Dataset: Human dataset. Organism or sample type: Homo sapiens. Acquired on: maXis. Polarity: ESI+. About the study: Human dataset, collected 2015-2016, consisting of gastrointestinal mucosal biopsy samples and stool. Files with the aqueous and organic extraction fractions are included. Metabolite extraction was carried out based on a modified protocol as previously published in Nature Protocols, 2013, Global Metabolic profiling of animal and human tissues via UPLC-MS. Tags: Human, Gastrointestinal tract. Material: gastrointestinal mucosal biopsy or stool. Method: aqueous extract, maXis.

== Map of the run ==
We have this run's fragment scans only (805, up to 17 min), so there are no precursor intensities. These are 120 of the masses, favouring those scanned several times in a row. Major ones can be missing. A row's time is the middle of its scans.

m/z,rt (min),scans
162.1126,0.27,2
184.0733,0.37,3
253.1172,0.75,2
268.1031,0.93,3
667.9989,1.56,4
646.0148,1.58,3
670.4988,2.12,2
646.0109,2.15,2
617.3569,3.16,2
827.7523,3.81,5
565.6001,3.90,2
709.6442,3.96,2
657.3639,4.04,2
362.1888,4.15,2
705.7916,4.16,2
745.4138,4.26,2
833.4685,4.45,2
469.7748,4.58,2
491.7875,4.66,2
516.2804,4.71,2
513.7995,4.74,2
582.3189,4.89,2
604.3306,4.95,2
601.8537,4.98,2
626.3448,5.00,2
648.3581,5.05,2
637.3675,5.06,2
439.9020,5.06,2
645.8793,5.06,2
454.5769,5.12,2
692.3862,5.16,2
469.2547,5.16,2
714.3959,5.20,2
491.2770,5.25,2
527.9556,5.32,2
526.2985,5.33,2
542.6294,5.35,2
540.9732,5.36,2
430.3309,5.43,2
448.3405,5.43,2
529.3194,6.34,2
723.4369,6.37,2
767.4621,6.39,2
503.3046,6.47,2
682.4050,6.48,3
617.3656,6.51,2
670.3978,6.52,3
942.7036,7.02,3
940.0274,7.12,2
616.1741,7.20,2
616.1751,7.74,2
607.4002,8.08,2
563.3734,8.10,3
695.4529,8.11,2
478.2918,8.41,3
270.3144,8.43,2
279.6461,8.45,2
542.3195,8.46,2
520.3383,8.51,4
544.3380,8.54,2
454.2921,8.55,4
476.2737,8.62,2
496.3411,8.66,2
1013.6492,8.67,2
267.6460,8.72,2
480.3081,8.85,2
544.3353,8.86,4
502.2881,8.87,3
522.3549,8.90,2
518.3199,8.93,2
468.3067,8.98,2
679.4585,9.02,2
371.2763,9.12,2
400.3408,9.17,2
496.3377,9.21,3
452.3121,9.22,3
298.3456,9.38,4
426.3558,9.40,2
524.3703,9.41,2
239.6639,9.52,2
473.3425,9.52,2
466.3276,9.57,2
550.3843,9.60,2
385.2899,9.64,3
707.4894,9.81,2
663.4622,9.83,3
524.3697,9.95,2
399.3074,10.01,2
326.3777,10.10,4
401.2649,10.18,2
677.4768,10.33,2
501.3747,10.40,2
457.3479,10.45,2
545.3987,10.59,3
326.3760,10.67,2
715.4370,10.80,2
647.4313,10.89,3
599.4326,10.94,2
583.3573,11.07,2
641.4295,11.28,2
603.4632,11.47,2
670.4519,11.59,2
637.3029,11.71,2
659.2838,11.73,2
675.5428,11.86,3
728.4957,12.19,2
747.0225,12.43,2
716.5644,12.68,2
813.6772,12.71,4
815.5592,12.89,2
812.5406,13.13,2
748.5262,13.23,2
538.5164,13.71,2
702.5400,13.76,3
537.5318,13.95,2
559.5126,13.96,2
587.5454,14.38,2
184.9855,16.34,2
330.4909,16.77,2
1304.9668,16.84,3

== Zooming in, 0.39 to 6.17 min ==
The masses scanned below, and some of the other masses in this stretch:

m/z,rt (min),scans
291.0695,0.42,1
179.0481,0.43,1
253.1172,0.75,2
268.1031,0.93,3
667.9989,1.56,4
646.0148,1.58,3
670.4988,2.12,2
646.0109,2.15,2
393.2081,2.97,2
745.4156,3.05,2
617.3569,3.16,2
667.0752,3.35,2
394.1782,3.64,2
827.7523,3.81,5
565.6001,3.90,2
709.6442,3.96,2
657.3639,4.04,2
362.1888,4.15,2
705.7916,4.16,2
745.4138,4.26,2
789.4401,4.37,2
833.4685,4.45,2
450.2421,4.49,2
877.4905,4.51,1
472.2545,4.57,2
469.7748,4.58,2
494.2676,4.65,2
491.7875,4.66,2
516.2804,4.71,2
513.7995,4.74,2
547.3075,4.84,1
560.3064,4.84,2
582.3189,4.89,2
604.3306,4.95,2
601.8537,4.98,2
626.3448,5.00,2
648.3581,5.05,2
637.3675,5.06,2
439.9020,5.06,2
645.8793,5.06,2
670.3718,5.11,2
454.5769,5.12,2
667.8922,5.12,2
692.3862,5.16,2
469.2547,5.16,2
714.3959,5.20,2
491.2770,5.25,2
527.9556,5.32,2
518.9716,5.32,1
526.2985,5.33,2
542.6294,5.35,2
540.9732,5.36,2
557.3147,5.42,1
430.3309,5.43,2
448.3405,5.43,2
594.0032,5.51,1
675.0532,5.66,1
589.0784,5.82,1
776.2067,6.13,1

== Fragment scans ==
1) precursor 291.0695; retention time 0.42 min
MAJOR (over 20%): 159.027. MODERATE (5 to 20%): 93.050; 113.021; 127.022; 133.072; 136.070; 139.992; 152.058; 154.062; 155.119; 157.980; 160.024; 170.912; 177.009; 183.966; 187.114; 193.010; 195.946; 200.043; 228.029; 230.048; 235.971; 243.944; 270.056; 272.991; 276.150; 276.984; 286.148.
Precursor loses C5H8O4 to 159.027. No formula scored well. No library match.

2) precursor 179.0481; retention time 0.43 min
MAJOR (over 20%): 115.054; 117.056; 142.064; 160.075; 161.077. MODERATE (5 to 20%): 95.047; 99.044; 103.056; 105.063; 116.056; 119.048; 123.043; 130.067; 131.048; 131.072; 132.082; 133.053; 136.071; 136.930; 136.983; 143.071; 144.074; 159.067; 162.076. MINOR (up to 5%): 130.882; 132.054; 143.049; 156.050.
Precursor loses HCl to 143.071. No formula scored well. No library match.

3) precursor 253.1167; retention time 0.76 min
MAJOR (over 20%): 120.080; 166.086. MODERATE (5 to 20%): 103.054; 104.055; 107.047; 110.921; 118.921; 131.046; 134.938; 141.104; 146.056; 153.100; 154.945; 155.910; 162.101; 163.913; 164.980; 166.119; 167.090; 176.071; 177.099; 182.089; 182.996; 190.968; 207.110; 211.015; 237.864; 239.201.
Best ion formula, uncertain: C12H17N2O4+. (p = 0.57). Class: Carboxylic acids and derivatives.
Peak formulas, by exact mass:
  103.054: C8H7+
  120.080: C8H10N+
  131.046: C4H7N2O3+
  166.086: C9H12NO2+ (C3H5NO2 lost)
  176.071: C10H10NO2+ (C2H7NO2 lost)

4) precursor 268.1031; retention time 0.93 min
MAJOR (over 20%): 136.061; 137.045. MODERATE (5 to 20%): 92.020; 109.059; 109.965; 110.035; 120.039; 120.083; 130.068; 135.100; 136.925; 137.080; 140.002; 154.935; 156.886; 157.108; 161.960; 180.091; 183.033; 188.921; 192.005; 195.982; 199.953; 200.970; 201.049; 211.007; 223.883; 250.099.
Ion C10H14N5O4+, likely [M+H]+ of C10H13N5O4; structure open. (p = 0.90). Class: Purine nucleosides.
Peak formulas, by exact mass:
  109.059: C2H9N2O3+
  110.035: C4H4N3O+
  136.061: C5H6N5+
  137.045: C5H5N4O+
Ranked candidates for C10H13N5O4 [M+H]+:
  Adenosine, Nc1ncnc2c1ncn2C1OC(CO)C(O)C1O: 26%
  other: 74%

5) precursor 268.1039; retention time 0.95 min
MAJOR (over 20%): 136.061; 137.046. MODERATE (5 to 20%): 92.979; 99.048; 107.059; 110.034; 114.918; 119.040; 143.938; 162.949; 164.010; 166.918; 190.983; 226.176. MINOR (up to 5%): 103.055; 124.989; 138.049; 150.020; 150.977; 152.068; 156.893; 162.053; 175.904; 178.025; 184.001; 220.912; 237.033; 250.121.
Tentatively Adenosine, Nc1ncnc2c1ncn2C1OC(CO)C(O)C1O or a related isomer (C10H13N5O4, [M+H]+). (p = 0.68). Class: Purine nucleosides.
Peak formulas, by exact mass:
  107.059: C6H7N2+
  110.034: C4H4N3O+
  136.061: C5H6N5+
  137.046: C5H5N4O+
  178.025: C7H4N3O3+ (C3H10N2O lost)
Ranked candidates for C10H13N5O4 [M+H]+:
  Adenosine, Nc1ncnc2c1ncn2C1OC(CO)C(O)C1O: 26%
  2-(6-aminopurin-9-yl)-5-methoxyoxolane-3,4-diol, COC1OC(n2cnc3c(N)ncnc32)C(O)C1O: 4%
  other: 70%

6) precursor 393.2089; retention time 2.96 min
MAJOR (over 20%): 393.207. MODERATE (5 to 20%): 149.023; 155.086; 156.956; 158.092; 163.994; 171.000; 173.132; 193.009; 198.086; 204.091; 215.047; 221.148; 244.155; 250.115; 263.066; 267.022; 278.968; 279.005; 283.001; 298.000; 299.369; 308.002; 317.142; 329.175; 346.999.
Best ion formula, uncertain: C16H34NaO9+. Another ion of the same compound would help confirm this.

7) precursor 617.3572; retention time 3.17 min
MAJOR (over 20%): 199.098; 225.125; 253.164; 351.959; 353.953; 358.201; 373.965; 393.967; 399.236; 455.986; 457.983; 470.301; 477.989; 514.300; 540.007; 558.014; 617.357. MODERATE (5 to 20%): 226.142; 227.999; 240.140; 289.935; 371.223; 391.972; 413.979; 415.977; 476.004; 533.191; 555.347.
Best ion formula, uncertain: C26H49N8O9+. A better scan would help confirm this. Much of the strong signal is not assigned to this ion.

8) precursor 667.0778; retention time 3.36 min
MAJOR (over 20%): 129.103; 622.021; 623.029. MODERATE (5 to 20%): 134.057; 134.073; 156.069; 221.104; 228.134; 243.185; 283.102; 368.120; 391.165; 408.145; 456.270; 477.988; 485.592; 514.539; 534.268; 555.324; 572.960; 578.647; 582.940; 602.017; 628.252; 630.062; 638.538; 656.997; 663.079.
Precursor loses C2H7N to 622.021. By mass alone: 129.103 C6H13N2O+. No formula scored well. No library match.

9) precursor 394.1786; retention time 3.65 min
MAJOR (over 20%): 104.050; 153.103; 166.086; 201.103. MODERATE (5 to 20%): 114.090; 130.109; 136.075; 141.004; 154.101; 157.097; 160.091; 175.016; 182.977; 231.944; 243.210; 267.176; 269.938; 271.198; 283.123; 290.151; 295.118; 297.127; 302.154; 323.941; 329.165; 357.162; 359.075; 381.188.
By mass alone: 153.103 C8H13N2O+, 104.050 C7H6N+. No formula scored well. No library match.

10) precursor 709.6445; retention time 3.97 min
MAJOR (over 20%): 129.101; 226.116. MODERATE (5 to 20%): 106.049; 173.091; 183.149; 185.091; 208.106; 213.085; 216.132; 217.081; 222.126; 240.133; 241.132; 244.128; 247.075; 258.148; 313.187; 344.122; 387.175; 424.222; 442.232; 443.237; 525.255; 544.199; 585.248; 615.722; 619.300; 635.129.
By mass alone: 106.049 C3H8NO3+. No formula scored well. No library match.

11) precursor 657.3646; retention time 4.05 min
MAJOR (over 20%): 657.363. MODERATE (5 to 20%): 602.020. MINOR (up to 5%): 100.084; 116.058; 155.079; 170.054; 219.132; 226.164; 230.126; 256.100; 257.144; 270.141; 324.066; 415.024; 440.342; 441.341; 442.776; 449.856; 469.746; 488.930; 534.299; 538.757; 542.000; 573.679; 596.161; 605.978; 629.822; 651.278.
Best ion formula, uncertain: C28H58NaO15+. Another ion of the same compound would help confirm this.

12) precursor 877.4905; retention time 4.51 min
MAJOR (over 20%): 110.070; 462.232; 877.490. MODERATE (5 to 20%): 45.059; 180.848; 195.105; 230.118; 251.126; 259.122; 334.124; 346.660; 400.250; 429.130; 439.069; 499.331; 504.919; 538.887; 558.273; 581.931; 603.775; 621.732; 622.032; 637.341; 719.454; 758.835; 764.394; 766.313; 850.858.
Best ion formula, uncertain: C38H78NaO20+. Another ion of the same compound would help confirm this. Much of the strong signal is not assigned to this ion.

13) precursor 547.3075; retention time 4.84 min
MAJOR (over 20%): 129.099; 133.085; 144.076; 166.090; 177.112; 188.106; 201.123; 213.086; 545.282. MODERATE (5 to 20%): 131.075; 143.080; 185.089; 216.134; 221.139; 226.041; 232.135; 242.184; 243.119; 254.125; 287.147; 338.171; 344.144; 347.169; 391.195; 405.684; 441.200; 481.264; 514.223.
Best ion formula, uncertain: C23H43N6O9+. This spectrum alone may not be enough to confirm it. (p = 0.60).
Peak formulas, by exact mass:
  133.085: C6H13O3+
  144.076: C5H10N3O2+
  188.106: C12H14NO+
  201.123: C9H17N2O3+
  216.134: C9H18N3O3+
  254.125: C10H16N5O3+
  338.171: C16H24N3O5+
  344.144: C14H22N3O7+

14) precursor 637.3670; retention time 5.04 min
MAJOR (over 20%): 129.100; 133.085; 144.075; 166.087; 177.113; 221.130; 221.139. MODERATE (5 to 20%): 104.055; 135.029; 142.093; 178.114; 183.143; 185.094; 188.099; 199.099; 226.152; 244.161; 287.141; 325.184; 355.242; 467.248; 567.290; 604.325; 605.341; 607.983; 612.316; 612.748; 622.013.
Precursor loses CH4O to 605.341. By mass alone: 144.075 C5H10N3O2+. No formula scored well. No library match.

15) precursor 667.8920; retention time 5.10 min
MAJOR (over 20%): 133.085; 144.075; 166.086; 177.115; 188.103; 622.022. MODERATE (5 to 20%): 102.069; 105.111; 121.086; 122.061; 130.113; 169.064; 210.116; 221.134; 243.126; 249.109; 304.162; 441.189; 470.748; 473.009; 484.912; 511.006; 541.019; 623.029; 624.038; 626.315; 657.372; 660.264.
By mass alone: 144.075 C5H10N3O2+, 121.086 C5H13O3+. No formula scored well. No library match.

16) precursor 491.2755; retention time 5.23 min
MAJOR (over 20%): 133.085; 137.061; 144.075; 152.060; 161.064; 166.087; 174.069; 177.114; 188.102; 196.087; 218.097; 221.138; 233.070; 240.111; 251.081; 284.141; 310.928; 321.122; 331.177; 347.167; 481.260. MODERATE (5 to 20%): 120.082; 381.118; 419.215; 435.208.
By mass alone: 144.075 C5H10N3O2+, 120.082 C8H10N+. Possible markers: 120.082 (phenylalanine immonium). No formula scored well. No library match.

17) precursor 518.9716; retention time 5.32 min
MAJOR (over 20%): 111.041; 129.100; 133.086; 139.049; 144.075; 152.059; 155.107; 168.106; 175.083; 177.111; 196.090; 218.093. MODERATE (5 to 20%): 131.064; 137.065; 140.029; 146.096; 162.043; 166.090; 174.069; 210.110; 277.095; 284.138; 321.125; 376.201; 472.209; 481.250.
By mass alone: 155.107 C9H15O2+, 146.096 C10H12N+. No formula scored well. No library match.

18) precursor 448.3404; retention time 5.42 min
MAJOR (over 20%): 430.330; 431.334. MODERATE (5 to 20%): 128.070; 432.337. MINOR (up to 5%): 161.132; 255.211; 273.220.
Ion formula C27H46NO4+; adduct and structure open. (p = 1.00).
Peak formulas, by exact mass:
  128.070: C6H10NO2+
  430.330: C27H44NO3+ (H2O lost)

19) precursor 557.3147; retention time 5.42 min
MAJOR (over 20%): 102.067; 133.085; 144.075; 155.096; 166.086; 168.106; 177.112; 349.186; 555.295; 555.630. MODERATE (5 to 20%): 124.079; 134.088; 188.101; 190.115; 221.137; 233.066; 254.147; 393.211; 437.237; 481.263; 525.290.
Precursor loses CH4O to 525.290. By mass alone: 144.075 C5H10N3O2+. No formula scored well. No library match.

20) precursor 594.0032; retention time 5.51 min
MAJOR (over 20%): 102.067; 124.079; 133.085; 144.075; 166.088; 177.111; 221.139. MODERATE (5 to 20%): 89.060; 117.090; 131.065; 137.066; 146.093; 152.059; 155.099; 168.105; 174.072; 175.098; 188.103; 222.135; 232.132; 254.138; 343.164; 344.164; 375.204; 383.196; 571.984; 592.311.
By mass alone: 144.075 C5H10N3O2+, 89.060 C4H9O2+. No formula scored well. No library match.

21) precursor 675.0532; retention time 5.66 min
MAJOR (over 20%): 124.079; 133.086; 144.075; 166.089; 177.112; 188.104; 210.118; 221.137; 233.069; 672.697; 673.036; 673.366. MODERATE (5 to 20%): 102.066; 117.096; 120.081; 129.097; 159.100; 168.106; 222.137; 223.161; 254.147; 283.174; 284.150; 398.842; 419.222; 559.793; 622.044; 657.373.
By mass alone: 144.075 C5H10N3O2+, 120.081 C8H10N+. No formula scored well. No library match.

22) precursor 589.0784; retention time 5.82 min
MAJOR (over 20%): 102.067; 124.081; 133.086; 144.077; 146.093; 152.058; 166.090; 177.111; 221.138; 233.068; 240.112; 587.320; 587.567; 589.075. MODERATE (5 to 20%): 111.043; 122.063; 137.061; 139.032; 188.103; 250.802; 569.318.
Candidate ion formulas, none certain: C22H25N2O13S2+, score 0.08. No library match.

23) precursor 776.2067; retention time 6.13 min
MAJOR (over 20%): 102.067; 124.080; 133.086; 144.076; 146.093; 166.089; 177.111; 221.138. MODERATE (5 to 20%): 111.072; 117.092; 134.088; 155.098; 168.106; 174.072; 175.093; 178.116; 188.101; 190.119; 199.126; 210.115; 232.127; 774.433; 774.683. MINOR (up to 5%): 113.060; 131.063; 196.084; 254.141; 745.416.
By mass alone: 144.076 C5H10N3O2+, 117.092 C6H13O2+. No formula scored well. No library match.

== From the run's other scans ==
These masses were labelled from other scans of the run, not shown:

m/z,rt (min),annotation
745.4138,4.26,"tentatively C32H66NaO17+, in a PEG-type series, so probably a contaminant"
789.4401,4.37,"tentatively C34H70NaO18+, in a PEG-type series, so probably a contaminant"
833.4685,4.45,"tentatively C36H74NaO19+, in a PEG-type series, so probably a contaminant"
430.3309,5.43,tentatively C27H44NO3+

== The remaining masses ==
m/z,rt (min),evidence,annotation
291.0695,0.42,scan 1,unknown
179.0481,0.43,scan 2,unknown
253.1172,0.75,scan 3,tentatively C12H17N2O4+
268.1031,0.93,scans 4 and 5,"tentatively Adenosine or an isomer, C10H13N5O4 [M+H]+"
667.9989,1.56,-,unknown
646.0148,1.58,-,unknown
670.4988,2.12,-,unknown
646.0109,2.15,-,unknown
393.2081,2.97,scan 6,tentatively C16H34NaO9+
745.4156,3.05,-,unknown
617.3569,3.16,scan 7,tentatively C26H49N8O9+ (the spectrum may be mixed)
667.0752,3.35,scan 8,unknown
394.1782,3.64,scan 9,unknown
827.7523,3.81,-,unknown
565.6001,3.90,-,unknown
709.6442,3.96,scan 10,unknown
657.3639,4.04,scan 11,"tentatively C28H58NaO15+, in a PEG-type series, so probably a contaminant"
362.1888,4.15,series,"likely a PEG-type polymer or detergent, in a series with steps of C2H4O"
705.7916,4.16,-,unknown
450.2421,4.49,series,"likely a PEG-type polymer or detergent, in a series with steps of C2H4O"
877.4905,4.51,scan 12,"tentatively C38H78NaO20+ (the spectrum may be mixed), in a PEG-type series, so probably a contaminant"
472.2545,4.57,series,"likely a PEG-type polymer or detergent, in a series with steps of C2H4O"
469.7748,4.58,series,"likely a PEG-type polymer or detergent, in a series with steps of C2H4O"
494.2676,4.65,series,"likely a PEG-type polymer or detergent, in a series with steps of C2H4O"
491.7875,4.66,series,"likely a PEG-type polymer or detergent, in a series with steps of C2H4O"
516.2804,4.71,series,"likely a PEG-type polymer or detergent, in a series with steps of C2H4O"
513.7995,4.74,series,"likely a PEG-type polymer or detergent, in a series with steps of C2H4O"
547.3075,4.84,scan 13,tentatively C23H43N6O9+
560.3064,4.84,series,"likely a PEG-type polymer or detergent, in a series with steps of C2H4O"
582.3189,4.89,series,"likely a PEG-type polymer or detergent, in a series with steps of C2H4O"
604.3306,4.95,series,"likely a PEG-type polymer or detergent, in a series with steps of C2H4O"
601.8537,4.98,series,"likely a PEG-type polymer or detergent, in a series with steps of C2H4O"
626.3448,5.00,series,"likely a PEG-type polymer or detergent, in a series with steps of C2H4O"
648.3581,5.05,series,"likely a PEG-type polymer or detergent, in a series with steps of C2H4O"
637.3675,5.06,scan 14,unknown
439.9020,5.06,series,"likely a PEG-type polymer or detergent, in a series with steps of C2H4O"
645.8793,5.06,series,"likely a PEG-type polymer or detergent, in a series with steps of C2H4O"
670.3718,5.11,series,"likely a PEG-type polymer or detergent, in a series with steps of C2H4O"
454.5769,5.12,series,"likely a PEG-type polymer or detergent, in a series with steps of C2H4O"
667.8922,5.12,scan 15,unknown
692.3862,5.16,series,"likely a PEG-type polymer or detergent, in a series with steps of C2H4O"
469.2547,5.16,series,"likely a PEG-type polymer or detergent, in a series with steps of C2H4O"
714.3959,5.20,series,"likely a PEG-type polymer or detergent, in a series with steps of C2H4O"
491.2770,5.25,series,"likely a PEG-type polymer or detergent, in a series with steps of C2H4O"
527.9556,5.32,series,"likely a PEG-type polymer or detergent, in a series with steps of C2H4O"
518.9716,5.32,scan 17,unknown
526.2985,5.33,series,"likely a PEG-type polymer or detergent, in a series with steps of C2H4O"
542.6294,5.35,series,"likely a PEG-type polymer or detergent, in a series with steps of C2H4O"
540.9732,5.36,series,"likely a PEG-type polymer or detergent, in a series with steps of C2H4O"
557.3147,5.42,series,"likely a PEG-type polymer or detergent, in a series with steps of C2H4O"
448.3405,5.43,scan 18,C27H46NO4+
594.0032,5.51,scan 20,unknown
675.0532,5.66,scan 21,unknown
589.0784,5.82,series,"likely a PEG-type polymer or detergent, in a series with steps of C2H4O"
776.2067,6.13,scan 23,unknown